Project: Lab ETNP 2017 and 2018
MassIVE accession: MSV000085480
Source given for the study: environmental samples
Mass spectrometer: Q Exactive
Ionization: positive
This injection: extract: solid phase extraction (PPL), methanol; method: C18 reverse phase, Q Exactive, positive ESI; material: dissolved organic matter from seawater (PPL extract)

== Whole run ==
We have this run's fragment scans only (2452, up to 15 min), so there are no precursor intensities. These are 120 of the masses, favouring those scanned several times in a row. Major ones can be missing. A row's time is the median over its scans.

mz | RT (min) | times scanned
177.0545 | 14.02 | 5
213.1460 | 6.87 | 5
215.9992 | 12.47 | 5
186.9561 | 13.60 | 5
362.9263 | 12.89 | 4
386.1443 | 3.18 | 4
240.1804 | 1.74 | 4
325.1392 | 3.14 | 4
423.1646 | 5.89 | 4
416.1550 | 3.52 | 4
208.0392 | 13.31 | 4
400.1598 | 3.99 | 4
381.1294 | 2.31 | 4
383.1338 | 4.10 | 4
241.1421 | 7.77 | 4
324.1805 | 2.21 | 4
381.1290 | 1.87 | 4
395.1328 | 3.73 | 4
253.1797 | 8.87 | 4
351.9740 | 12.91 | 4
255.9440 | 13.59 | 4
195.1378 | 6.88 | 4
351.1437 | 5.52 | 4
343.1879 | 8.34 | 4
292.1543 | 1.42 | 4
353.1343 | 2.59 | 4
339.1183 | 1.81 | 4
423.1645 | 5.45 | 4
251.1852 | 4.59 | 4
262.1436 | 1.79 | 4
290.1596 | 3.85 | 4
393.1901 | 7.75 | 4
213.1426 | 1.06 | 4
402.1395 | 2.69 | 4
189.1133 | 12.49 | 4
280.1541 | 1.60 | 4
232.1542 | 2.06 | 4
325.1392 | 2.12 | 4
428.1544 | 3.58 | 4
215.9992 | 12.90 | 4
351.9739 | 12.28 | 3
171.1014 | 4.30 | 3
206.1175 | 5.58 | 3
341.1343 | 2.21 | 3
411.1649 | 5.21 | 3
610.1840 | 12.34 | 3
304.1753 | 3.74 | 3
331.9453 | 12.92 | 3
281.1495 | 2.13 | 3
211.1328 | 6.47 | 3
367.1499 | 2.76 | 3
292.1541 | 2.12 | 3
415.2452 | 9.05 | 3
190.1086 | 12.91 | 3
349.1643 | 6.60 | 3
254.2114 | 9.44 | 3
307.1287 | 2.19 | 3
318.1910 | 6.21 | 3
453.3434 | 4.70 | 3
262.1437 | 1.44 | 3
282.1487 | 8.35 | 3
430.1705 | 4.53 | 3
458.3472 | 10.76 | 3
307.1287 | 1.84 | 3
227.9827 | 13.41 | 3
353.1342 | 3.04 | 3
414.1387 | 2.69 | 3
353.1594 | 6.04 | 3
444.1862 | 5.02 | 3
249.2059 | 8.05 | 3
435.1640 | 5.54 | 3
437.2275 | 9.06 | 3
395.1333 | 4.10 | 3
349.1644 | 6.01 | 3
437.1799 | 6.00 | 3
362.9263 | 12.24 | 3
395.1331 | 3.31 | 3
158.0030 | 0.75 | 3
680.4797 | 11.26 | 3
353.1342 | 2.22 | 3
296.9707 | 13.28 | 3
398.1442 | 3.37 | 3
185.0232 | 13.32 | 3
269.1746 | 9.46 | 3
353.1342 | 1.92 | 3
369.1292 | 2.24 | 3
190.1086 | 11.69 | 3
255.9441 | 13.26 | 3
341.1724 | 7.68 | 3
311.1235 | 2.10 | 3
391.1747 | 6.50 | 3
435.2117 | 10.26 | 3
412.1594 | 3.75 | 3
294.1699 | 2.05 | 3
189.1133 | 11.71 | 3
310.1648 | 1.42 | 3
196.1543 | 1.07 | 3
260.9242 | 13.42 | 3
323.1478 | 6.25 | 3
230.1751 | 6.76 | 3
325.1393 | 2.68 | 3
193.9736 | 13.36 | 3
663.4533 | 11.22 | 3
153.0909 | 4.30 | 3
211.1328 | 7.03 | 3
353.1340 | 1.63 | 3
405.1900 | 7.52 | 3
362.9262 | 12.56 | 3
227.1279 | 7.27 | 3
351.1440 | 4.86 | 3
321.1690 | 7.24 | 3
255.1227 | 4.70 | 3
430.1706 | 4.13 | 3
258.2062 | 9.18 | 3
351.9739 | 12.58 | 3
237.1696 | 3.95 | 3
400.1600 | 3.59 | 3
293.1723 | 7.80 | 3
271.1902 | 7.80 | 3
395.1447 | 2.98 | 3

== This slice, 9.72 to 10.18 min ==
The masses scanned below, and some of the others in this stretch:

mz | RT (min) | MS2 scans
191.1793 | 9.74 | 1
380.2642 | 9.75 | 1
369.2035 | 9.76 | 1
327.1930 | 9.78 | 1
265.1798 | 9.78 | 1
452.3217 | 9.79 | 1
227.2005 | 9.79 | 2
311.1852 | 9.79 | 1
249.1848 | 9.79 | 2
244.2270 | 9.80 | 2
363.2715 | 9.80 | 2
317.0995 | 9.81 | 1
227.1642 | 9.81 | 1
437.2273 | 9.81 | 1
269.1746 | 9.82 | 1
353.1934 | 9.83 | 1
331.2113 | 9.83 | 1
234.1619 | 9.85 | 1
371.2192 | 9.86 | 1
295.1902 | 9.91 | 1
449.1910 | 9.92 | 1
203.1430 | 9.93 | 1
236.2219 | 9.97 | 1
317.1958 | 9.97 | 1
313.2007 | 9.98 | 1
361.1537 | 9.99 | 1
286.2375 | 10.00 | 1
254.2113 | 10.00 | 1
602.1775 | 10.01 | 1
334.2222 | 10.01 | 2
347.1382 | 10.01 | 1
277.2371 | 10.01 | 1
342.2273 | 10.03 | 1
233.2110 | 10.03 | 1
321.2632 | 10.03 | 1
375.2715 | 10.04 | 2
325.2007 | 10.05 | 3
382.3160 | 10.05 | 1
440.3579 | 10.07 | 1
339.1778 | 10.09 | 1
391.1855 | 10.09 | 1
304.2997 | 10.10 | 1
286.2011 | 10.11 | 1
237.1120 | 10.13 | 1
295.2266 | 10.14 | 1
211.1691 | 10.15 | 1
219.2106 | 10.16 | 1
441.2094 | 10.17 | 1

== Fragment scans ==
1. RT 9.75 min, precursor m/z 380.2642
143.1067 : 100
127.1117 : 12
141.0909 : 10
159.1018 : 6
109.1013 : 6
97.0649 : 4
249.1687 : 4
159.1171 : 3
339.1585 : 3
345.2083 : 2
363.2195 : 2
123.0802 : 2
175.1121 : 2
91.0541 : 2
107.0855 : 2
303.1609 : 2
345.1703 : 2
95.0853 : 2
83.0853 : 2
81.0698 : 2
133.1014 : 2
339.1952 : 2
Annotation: Ion formula probably C18H38NO7+.
Annotated peaks:
- 97.0649: C6H9O+
- 109.1013: C8H13+
- 127.1117: C8H15O+
- 141.0909: C8H13O2+
- 143.1067: C8H15O2+
- 159.1018: C8H15O3+
- 249.1687: C12H25O5+

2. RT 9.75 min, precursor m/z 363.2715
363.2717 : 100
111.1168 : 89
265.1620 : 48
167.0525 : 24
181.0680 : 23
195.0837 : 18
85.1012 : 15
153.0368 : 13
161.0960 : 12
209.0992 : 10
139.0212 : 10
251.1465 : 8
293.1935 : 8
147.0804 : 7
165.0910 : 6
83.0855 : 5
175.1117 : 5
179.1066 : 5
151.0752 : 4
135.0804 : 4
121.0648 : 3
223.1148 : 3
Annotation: Ion formula probably C23H39OS+.
Annotated peaks:
- 83.0855: C6H11+
- 85.1012: C6H13+
- 111.1168: C8H15+
- 135.0804: C9H11O+
- 139.0212: C7H7OS+
- 147.0804: C10H11O+
- 153.0368: C8H9OS+
- 161.0960: C11H13O+
- 167.0525: C9H11OS+
- 175.1117: C12H15O+
- 181.0680: C10H13OS+
- 195.0837: C11H15OS+
- 209.0992: C12H17OS+
- 251.1465: C15H23OS+
- 265.1620: C16H25OS+ loss of C7H14
- 293.1935: C18H29OS+ loss of C5H10
- 363.2717: C23H39OS+ precursor

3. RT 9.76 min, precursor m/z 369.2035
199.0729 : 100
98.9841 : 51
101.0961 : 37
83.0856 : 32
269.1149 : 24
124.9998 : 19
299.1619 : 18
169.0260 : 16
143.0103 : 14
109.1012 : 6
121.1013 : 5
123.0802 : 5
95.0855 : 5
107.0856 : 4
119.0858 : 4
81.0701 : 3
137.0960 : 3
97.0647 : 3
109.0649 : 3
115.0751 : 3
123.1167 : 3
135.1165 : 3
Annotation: Ranked ion formulas (unconfirmed): C16H34O7P+, score 0.30; C21H30NaO4+, score 0.13. By mass alone: 109.1012 C8H13+, 101.0961 C6H13O+, 83.0856 C6H11+.

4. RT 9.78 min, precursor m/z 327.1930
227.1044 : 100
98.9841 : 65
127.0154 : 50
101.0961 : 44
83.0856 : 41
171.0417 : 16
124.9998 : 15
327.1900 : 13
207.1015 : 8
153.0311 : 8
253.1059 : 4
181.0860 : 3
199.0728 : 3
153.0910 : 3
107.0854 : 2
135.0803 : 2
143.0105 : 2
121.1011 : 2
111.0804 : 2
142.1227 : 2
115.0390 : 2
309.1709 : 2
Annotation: Likely formula C14H31O6P ([M+H]+, ion C14H32O6P+). Likely class: Organic phosphoric acids and derivatives.
Structure candidates for C14H31O6P [M+H]+, most likely first:
- CCCCOCCOP(=O)(OCC)OCCOCCCC (in silico) (12%)
- not listed (88%)
Annotated peaks:
- 83.0856: C6H11+
- 98.9841: H4O4P+
- 101.0961: C6H13O+
- 124.9998: C2H6O4P+
- 127.0154: C2H8O4P+
- 153.0311: C4H10O4P+
- 171.0417: C4H12O5P+
- 227.1044: C8H20O5P+
- 327.1900: C14H32O6P+ precursor

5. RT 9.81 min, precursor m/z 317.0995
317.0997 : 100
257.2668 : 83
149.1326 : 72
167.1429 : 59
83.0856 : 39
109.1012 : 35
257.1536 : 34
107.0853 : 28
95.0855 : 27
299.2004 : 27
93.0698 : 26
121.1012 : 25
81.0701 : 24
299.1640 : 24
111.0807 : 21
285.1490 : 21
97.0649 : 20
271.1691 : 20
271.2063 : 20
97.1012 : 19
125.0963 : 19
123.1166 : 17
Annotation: By mass alone: 149.1326 C11H17+, 125.0963 C8H13O+, 123.1166 C9H15+, 121.1012 C9H13+, 111.0807 C7H11O+, 109.1012 C8H13+, 107.0853 C8H11+, 97.1012 C7H13+, 97.0649 C6H9O+, 95.0855 C7H11+, 93.0698 C7H9+, 83.0856 C6H11+, 81.0701 C6H9+.

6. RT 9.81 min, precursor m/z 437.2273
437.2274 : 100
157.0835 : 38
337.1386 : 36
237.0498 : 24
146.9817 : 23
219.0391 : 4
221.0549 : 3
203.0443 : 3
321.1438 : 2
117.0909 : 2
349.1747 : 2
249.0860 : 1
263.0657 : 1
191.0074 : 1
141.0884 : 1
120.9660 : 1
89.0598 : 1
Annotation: Likely formula C18H39O8P ([M+Na]+, ion C18H39NaO8P+). Likely class: Organic phosphoric acids and derivatives.
Structure candidates for C18H39O8P [M+Na]+, most likely first:
- bis(2-butoxyethyl) 2-(4-hydroxybutoxy)ethyl phosphate, CCCCOCCOP(=O)(OCCOCCCC)OCCOCCCCO (36%)
- bis(2-butoxyethyl) 2-(3-hydroxybutoxy)ethyl phosphate, CCCCOCCOP(=O)(OCCOCCCC)OCCOCCC(C)O (25%)
- bis(2-butoxyethyl) 2-(2-hydroxybutoxy)ethyl phosphate, CCCCOCCOP(=O)(OCCOCCCC)OCCOCC(O)CC (in silico) (4%)
- not listed (35%)
Annotated peaks:
- 117.0909: C6H13O2+
- 146.9817: C2H5NaO4P+
- 157.0835: C6H14NaO3+
- 203.0443: C6H13NaO4P+
- 219.0391: C6H13NaO5P+
- 221.0549: C6H15NaO5P+
- 237.0498: C6H15NaO6P+
- 321.1438: C12H27NaO6P+
- 337.1386: C12H27NaO7P+
- 349.1747: C14H31NaO6P+ loss of C4H8O2
- 437.2274: C18H39NaO8P+ precursor

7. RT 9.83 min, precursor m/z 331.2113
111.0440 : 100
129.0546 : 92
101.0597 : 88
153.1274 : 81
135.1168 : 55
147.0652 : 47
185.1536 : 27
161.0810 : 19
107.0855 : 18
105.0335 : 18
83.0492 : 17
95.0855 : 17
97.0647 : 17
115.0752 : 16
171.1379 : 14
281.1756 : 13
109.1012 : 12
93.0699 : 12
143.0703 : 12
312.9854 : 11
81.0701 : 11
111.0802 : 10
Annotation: Likely formula C17H30O6 ([M+H]+, ion C17H31O6+). Likely class: Fatty Acyls.
Annotated peaks:
- 81.0701: C6H9+
- 83.0492: C5H7O+
- 93.0699: C7H9+
- 95.0855: C7H11+
- 97.0647: C6H9O+
- 101.0597: C5H9O2+
- 105.0335: C7H5O+
- 107.0855: C8H11+
- 109.1012: C8H13+
- 111.0440: C6H7O2+
- 111.0802: C7H11O+
- 115.0752: C6H11O2+
- 129.0546: C6H9O3+
- 135.1168: C10H15+
- 143.0703: C7H11O3+
- 147.0652: C6H11O4+
- 153.1274: C10H17O+
- 161.0810: C7H13O4+
- 171.1379: C10H19O2+
- 185.1536: C11H21O2+
- 281.1756: C16H25O4+

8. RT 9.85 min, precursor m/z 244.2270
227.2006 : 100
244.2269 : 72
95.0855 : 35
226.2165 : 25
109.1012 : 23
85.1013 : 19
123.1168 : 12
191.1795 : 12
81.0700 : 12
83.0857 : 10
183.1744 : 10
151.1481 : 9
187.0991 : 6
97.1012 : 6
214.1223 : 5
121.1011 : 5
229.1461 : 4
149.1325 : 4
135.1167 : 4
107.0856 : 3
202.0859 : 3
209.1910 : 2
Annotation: Likely N-lauroylethanolamine, CCCCCCCCCCCC(=O)NCCO or a close isomer (C14H29NO2, [M+H]+). Likely class: Organonitrogen compounds.
Annotated peaks:
- 81.0700: C6H9+
- 83.0857: C6H11+
- 85.1013: C6H13+
- 95.0855: C7H11+
- 97.1012: C7H13+
- 109.1012: C8H13+
- 121.1011: C9H13+
- 123.1168: C9H15+
- 151.1481: C11H19+
- 183.1744: C12H23O+ loss of C2H7NO
- 191.1795: C14H23+ loss of 2 H2O + NH3
- 226.2165: C14H28NO+ loss of H2O
- 227.2006: C14H27O2+ loss of NH3
- 244.2269: C14H30NO2+ precursor

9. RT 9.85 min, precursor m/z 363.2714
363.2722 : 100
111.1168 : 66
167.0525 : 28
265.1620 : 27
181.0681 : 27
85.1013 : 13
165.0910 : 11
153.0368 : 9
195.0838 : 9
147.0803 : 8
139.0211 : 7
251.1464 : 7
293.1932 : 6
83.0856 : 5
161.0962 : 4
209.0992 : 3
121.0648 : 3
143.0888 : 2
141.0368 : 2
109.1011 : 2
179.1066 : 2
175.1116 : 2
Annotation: Ion formula probably C23H39OS+.
Annotated peaks:
- 83.0856: C6H11+
- 85.1013: C6H13+
- 111.1168: C8H15+
- 121.0648: C8H9O+
- 139.0211: C7H7OS+
- 147.0803: C10H11O+
- 153.0368: C8H9OS+
- 161.0962: C11H13O+
- 167.0525: C9H11OS+
- 181.0681: C10H13OS+
- 195.0838: C11H15OS+
- 209.0992: C12H17OS+
- 251.1464: C15H23OS+
- 265.1620: C16H25OS+ loss of C7H14
- 293.1932: C18H29OS+ loss of C5H10
- 363.2722: C23H39OS+ precursor

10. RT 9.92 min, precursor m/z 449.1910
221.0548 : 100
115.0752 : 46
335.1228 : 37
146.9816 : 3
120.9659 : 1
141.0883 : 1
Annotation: Likely formula C18H35O9P ([M+Na]+, ion C18H35NaO9P+).
Structure candidates for C18H35O9P [M+Na]+, most likely first:
- CCCCOCCOP(=O)(OCCOC(=O)CCC)OCCOC(=O)CCC (in silico) (13%)
- CCCCOCCOP(=O)(OCCOC(=O)C(C)C)OCCOC(=O)C(C)C (in silico) (6%)
- not listed (81%)
Annotated peaks:
- 115.0752: C6H11O2+
- 221.0548: C6H15NaO5P+
- 335.1228: C12H25NaO7P+

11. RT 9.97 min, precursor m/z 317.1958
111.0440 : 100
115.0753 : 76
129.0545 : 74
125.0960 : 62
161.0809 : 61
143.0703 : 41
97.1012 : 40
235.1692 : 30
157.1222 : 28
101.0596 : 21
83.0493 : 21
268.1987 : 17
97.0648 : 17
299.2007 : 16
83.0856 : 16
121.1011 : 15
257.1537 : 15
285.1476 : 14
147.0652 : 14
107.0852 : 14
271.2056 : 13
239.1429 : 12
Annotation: Likely formula C16H28O6 ([M+H]+, ion C16H29O6+). Likely class: Fatty Acyls.
Annotated peaks:
- 83.0493: C5H7O+
- 83.0856: C6H11+
- 97.0648: C6H9O+
- 97.1012: C7H13+
- 101.0596: C5H9O2+
- 107.0852: C8H11+
- 111.0440: C6H7O2+
- 115.0753: C6H11O2+
- 121.1011: C9H13+
- 125.0960: C8H13O+
- 129.0545: C6H9O3+
- 143.0703: C7H11O3+
- 147.0652: C6H11O4+
- 157.1222: C9H17O2+
- 161.0809: C7H13O4+
- 235.1692: C15H23O2+

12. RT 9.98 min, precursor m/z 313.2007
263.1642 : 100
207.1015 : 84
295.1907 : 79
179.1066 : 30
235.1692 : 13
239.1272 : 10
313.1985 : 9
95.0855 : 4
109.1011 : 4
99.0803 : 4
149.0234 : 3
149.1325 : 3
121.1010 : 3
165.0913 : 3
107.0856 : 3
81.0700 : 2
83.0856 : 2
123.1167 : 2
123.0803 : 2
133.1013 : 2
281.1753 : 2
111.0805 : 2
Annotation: Composition C17H29O5+; not identified further.
Annotated peaks:
- 95.0855: C7H11+
- 109.1011: C8H13+
- 179.1066: C11H15O2+
- 235.1692: C15H23O2+ loss of C2H6O3
- 239.1272: C13H19O4+ loss of C4H10O
- 263.1642: C16H23O3+
- 295.1907: C17H27O4+ loss of H2O
- 313.1985: C17H29O5+ precursor

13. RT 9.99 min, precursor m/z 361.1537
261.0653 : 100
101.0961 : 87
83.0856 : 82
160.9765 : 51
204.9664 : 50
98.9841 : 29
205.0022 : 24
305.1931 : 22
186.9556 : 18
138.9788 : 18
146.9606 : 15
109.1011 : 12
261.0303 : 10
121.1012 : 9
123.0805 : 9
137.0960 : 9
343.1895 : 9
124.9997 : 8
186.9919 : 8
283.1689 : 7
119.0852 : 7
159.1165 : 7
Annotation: Ranked ion formulas (unconfirmed): C13H31O7P2+, score 0.15. By mass alone: 159.1165 C12H15+, 137.0960 C9H13O+, 123.0805 C8H11O+, 121.1012 C9H13+, 119.0852 C9H11+, 109.1011 C8H13+, 101.0961 C6H13O+, 83.0856 C6H11+.

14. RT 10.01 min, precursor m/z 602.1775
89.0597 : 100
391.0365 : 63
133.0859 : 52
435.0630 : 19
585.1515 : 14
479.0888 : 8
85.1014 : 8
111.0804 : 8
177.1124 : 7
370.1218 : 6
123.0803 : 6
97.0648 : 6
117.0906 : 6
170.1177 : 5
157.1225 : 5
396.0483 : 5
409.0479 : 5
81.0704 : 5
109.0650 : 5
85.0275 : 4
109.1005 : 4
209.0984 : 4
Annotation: Losses from the precursor: NH3 to 585.1515. By mass alone: 170.1177 C9H16NO2+, 157.1225 C9H17O2+, 133.0859 C6H13O3+, 123.0803 C8H11O+, 117.0906 C6H13O2+, 111.0804 C7H11O+, 97.0648 C6H9O+, 89.0597 C4H9O2+, 85.1014 C6H13+.

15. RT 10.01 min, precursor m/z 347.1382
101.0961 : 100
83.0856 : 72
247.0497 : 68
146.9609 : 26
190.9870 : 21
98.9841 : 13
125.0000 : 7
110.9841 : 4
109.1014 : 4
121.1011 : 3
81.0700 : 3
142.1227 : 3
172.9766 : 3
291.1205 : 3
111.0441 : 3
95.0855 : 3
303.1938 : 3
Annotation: Ranked ion formulas (unconfirmed): C12H29O7P2+, score 0.69. The first would be C12H28O7P2 as [M+H]+. Under C12H29O7P2+: peaks explained: 247.0497 C6H17O6P2+, 190.9870 C2H9O6P2+, 125.0000 C2H6O4P+, 110.9841 CH4O4P+, 109.1014 C8H13+, 101.0961 C6H13O+, 98.9841 H4O4P+, 83.0856 C6H11+.

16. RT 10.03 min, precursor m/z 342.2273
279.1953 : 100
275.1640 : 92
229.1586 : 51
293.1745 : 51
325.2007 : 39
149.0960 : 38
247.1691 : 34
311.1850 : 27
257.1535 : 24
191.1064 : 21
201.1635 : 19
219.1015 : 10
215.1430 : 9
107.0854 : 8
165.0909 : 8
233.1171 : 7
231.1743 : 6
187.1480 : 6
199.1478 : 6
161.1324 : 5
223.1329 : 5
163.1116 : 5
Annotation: Likely formula C18H28O5 ([M+NH4]+, ion C18H32NO5+).
Annotated peaks:
- 107.0854: C8H11+
- 149.0960: C10H13O+
- 161.1324: C12H17+
- 163.1116: C11H15O+
- 165.0909: C10H13O2+
- 187.1480: C14H19+
- 199.1478: C15H19+
- 201.1635: C15H21+
- 215.1430: C15H19O+
- 223.1329: C13H19O3+
- 229.1586: C16H21O+
- 231.1743: C16H23O+
- 247.1691: C16H23O2+
- 257.1535: C17H21O2+
- 275.1640: C17H23O3+
- 279.1953: C17H27O3+ loss of CH5NO2
- 293.1745: C17H25O4+
- 311.1850: C17H27O5+ loss of CH5N
- 325.2007: C18H29O5+ loss of NH3

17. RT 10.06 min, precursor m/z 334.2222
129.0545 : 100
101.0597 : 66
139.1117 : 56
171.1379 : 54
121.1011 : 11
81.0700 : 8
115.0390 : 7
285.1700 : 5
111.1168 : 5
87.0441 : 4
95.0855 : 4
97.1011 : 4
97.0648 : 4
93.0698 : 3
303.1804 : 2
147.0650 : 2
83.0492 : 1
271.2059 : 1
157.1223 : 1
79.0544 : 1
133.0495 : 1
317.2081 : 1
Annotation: Comes out with scan 11, and together they fit one molecule, C16H28O6, as [M+H]+ there and [M+NH4]+ here. The ion is then C16H32NO6+.
Structure candidates for C16H28O6 [M+NH4]+, most likely first:
- O=C(O)CCCCCCCCCOC(=O)CCCCC(=O)O (in silico) (10%)
- not listed (90%)
Annotated peaks:
- 81.0700: C6H9+
- 87.0441: C4H7O2+
- 101.0597: C5H9O2+
- 111.1168: C8H15+
- 115.0390: C5H7O3+
- 121.1011: C9H13+
- 129.0545: C6H9O3+
- 139.1117: C9H15O+
- 171.1379: C10H19O2+
- 285.1700: C15H25O5+

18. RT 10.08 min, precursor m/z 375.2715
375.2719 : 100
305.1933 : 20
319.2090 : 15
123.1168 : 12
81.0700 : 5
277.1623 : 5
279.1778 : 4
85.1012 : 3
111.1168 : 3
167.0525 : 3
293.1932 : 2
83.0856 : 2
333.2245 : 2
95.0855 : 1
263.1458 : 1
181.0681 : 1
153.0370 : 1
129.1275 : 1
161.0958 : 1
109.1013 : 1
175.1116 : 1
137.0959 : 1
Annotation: Ranked ion formulas (unconfirmed): C24H39OS+, score 0.49. Losses from the precursor: C4H8 to 319.2090. By mass alone: 161.0958 C11H13O+, 129.1275 C8H17O+, 123.1168 C9H15+, 111.1168 C8H15+, 95.0855 C7H11+, 85.1012 C6H13+, 83.0856 C6H11+, 81.0700 C6H9+.

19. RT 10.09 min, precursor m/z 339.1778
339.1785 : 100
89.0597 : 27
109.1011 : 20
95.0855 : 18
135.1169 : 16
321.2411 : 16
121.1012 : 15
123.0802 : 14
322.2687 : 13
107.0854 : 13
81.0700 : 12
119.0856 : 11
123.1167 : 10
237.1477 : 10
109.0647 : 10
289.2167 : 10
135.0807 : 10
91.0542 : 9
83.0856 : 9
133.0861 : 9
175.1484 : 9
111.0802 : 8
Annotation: Likely formula C16H28O6 ([M+Na]+, ion C16H28NaO6+). Another ion of the same compound would help confirm this.
Annotated peaks:
- 81.0700: C6H9+
- 83.0856: C6H11+
- 89.0597: C4H9O2+
- 91.0542: C7H7+
- 95.0855: C7H11+
- 107.0854: C8H11+
- 109.0647: C7H9O+
- 109.1011: C8H13+
- 111.0802: C7H11O+
- 119.0856: C9H11+
- 121.1012: C9H13+
- 123.0802: C8H11O+
- 123.1167: C9H15+
- 133.0861: C6H13O3+
- 135.0807: C9H11O+
- 135.1169: C10H15+
- 175.1484: C13H19+
- 237.1477: C14H21O3+
- 339.1785: C16H28NaO6+ precursor

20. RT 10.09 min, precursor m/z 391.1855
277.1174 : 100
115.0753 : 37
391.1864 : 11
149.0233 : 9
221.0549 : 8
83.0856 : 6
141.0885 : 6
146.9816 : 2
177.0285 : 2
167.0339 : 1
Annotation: Ranked ion formulas (unconfirmed): C16H33NaO7P+, score 0.55. The first would be C16H33O7P as [M+Na]+. Under C16H33NaO7P+: fragments: 277.1174 C10H23NaO5P+, 221.0549 C6H15NaO5P+, 149.0233 C8H5O3+, 141.0885 C6H14NaO2+, 115.0753 C6H11O2+, 83.0856 C6H11+.

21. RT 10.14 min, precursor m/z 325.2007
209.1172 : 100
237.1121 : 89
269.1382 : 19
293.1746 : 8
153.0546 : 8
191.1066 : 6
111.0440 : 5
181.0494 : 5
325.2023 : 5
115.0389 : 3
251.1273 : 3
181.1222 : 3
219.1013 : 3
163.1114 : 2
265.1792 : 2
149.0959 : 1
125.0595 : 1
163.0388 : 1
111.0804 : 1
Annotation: Appears at about the same time as scan 16, and together they fit one molecule, C18H28O5, as [M+NH4]+ there and [M+H]+ here. That would make the ion C18H29O5+.
Annotated peaks:
- 111.0440: C6H7O2+
- 153.0546: C8H9O3+
- 181.0494: C9H9O4+
- 191.1066: C12H15O2+
- 209.1172: C12H17O3+
- 237.1121: C13H17O4+ loss of C5H12O
- 269.1382: C14H21O5+ loss of C4H8
- 293.1746: C17H25O4+ loss of CH4O
- 325.2023: C18H29O5+ precursor

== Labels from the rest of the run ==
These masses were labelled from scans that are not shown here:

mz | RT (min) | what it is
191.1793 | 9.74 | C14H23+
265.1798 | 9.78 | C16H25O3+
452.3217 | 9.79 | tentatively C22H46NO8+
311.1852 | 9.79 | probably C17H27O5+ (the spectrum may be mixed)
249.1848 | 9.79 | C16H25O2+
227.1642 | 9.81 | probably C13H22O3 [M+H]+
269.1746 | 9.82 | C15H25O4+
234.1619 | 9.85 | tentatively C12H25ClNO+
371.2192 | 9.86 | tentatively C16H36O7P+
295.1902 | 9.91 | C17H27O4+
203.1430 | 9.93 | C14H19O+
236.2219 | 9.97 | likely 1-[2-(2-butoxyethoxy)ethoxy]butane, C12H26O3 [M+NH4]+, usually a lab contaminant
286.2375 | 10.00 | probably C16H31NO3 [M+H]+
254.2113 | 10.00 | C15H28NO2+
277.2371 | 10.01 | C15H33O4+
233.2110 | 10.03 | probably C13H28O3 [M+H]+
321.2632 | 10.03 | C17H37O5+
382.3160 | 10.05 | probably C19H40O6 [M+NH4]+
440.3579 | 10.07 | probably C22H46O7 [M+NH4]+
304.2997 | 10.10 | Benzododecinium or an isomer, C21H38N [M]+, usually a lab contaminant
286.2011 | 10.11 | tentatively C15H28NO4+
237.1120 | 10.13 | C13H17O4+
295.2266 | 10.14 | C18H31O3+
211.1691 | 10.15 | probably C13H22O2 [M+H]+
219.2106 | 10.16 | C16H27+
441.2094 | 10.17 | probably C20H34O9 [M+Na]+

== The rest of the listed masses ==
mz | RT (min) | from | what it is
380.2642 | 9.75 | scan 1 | tentatively C18H38NO7+
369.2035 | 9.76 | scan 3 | not assigned
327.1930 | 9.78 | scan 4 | probably C14H31O6P [M+H]+
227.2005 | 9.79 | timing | probably [M+H-NH3]+ of the molecule that gives 244.2270 (likely N-lauroylethanolamine or an isomer)
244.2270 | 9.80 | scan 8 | likely N-lauroylethanolamine or an isomer, C14H29NO2 [M+H]+
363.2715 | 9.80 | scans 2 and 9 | tentatively C23H39OS+
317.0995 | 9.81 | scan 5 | not assigned
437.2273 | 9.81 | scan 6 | probably C18H39O8P [M+Na]+
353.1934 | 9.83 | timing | probably [M+Na]+ of the molecule that gives 331.2113 (C17H30O6)
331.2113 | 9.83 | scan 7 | probably C17H30O6 [M+H]+
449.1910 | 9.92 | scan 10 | probably C18H35O9P [M+Na]+
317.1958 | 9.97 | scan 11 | probably C16H28O6 [M+H]+
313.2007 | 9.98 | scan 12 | C17H29O5+
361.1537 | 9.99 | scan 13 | not assigned
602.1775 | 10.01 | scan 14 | not assigned
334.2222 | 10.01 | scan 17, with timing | probably [M+NH4]+ of the molecule that gives 317.1958 (C16H28O6)
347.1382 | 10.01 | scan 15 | not assigned
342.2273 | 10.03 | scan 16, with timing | probably [M+NH4]+ of the molecule that gives 325.2007 (C18H28O5)
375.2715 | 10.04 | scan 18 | not assigned
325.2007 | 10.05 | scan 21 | probably C18H28O5 [M+H]+
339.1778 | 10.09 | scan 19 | probably C16H28O6 [M+Na]+
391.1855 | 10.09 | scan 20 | not assigned

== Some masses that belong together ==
- At 9.80 min, 2 masses probably come from one molecule, likely N-lauroylethanolamine or an isomer (C14H29NO2): 244.2270 [M+H]+ and 227.2005 [M+H-NH3]+.
- At 9.83 min, 2 masses probably come from one molecule, C17H30O6: 331.2113 [M+H]+ and 353.1934 [M+Na]+.
- At 9.97 min, 2 masses probably come from one molecule, C16H28O6: 317.1958 [M+H]+ and 334.2222 [M+NH4]+.
- At 10.05 min, 2 masses probably come from one molecule, C18H28O5: 325.2007 [M+H]+ and 342.2273 [M+NH4]+.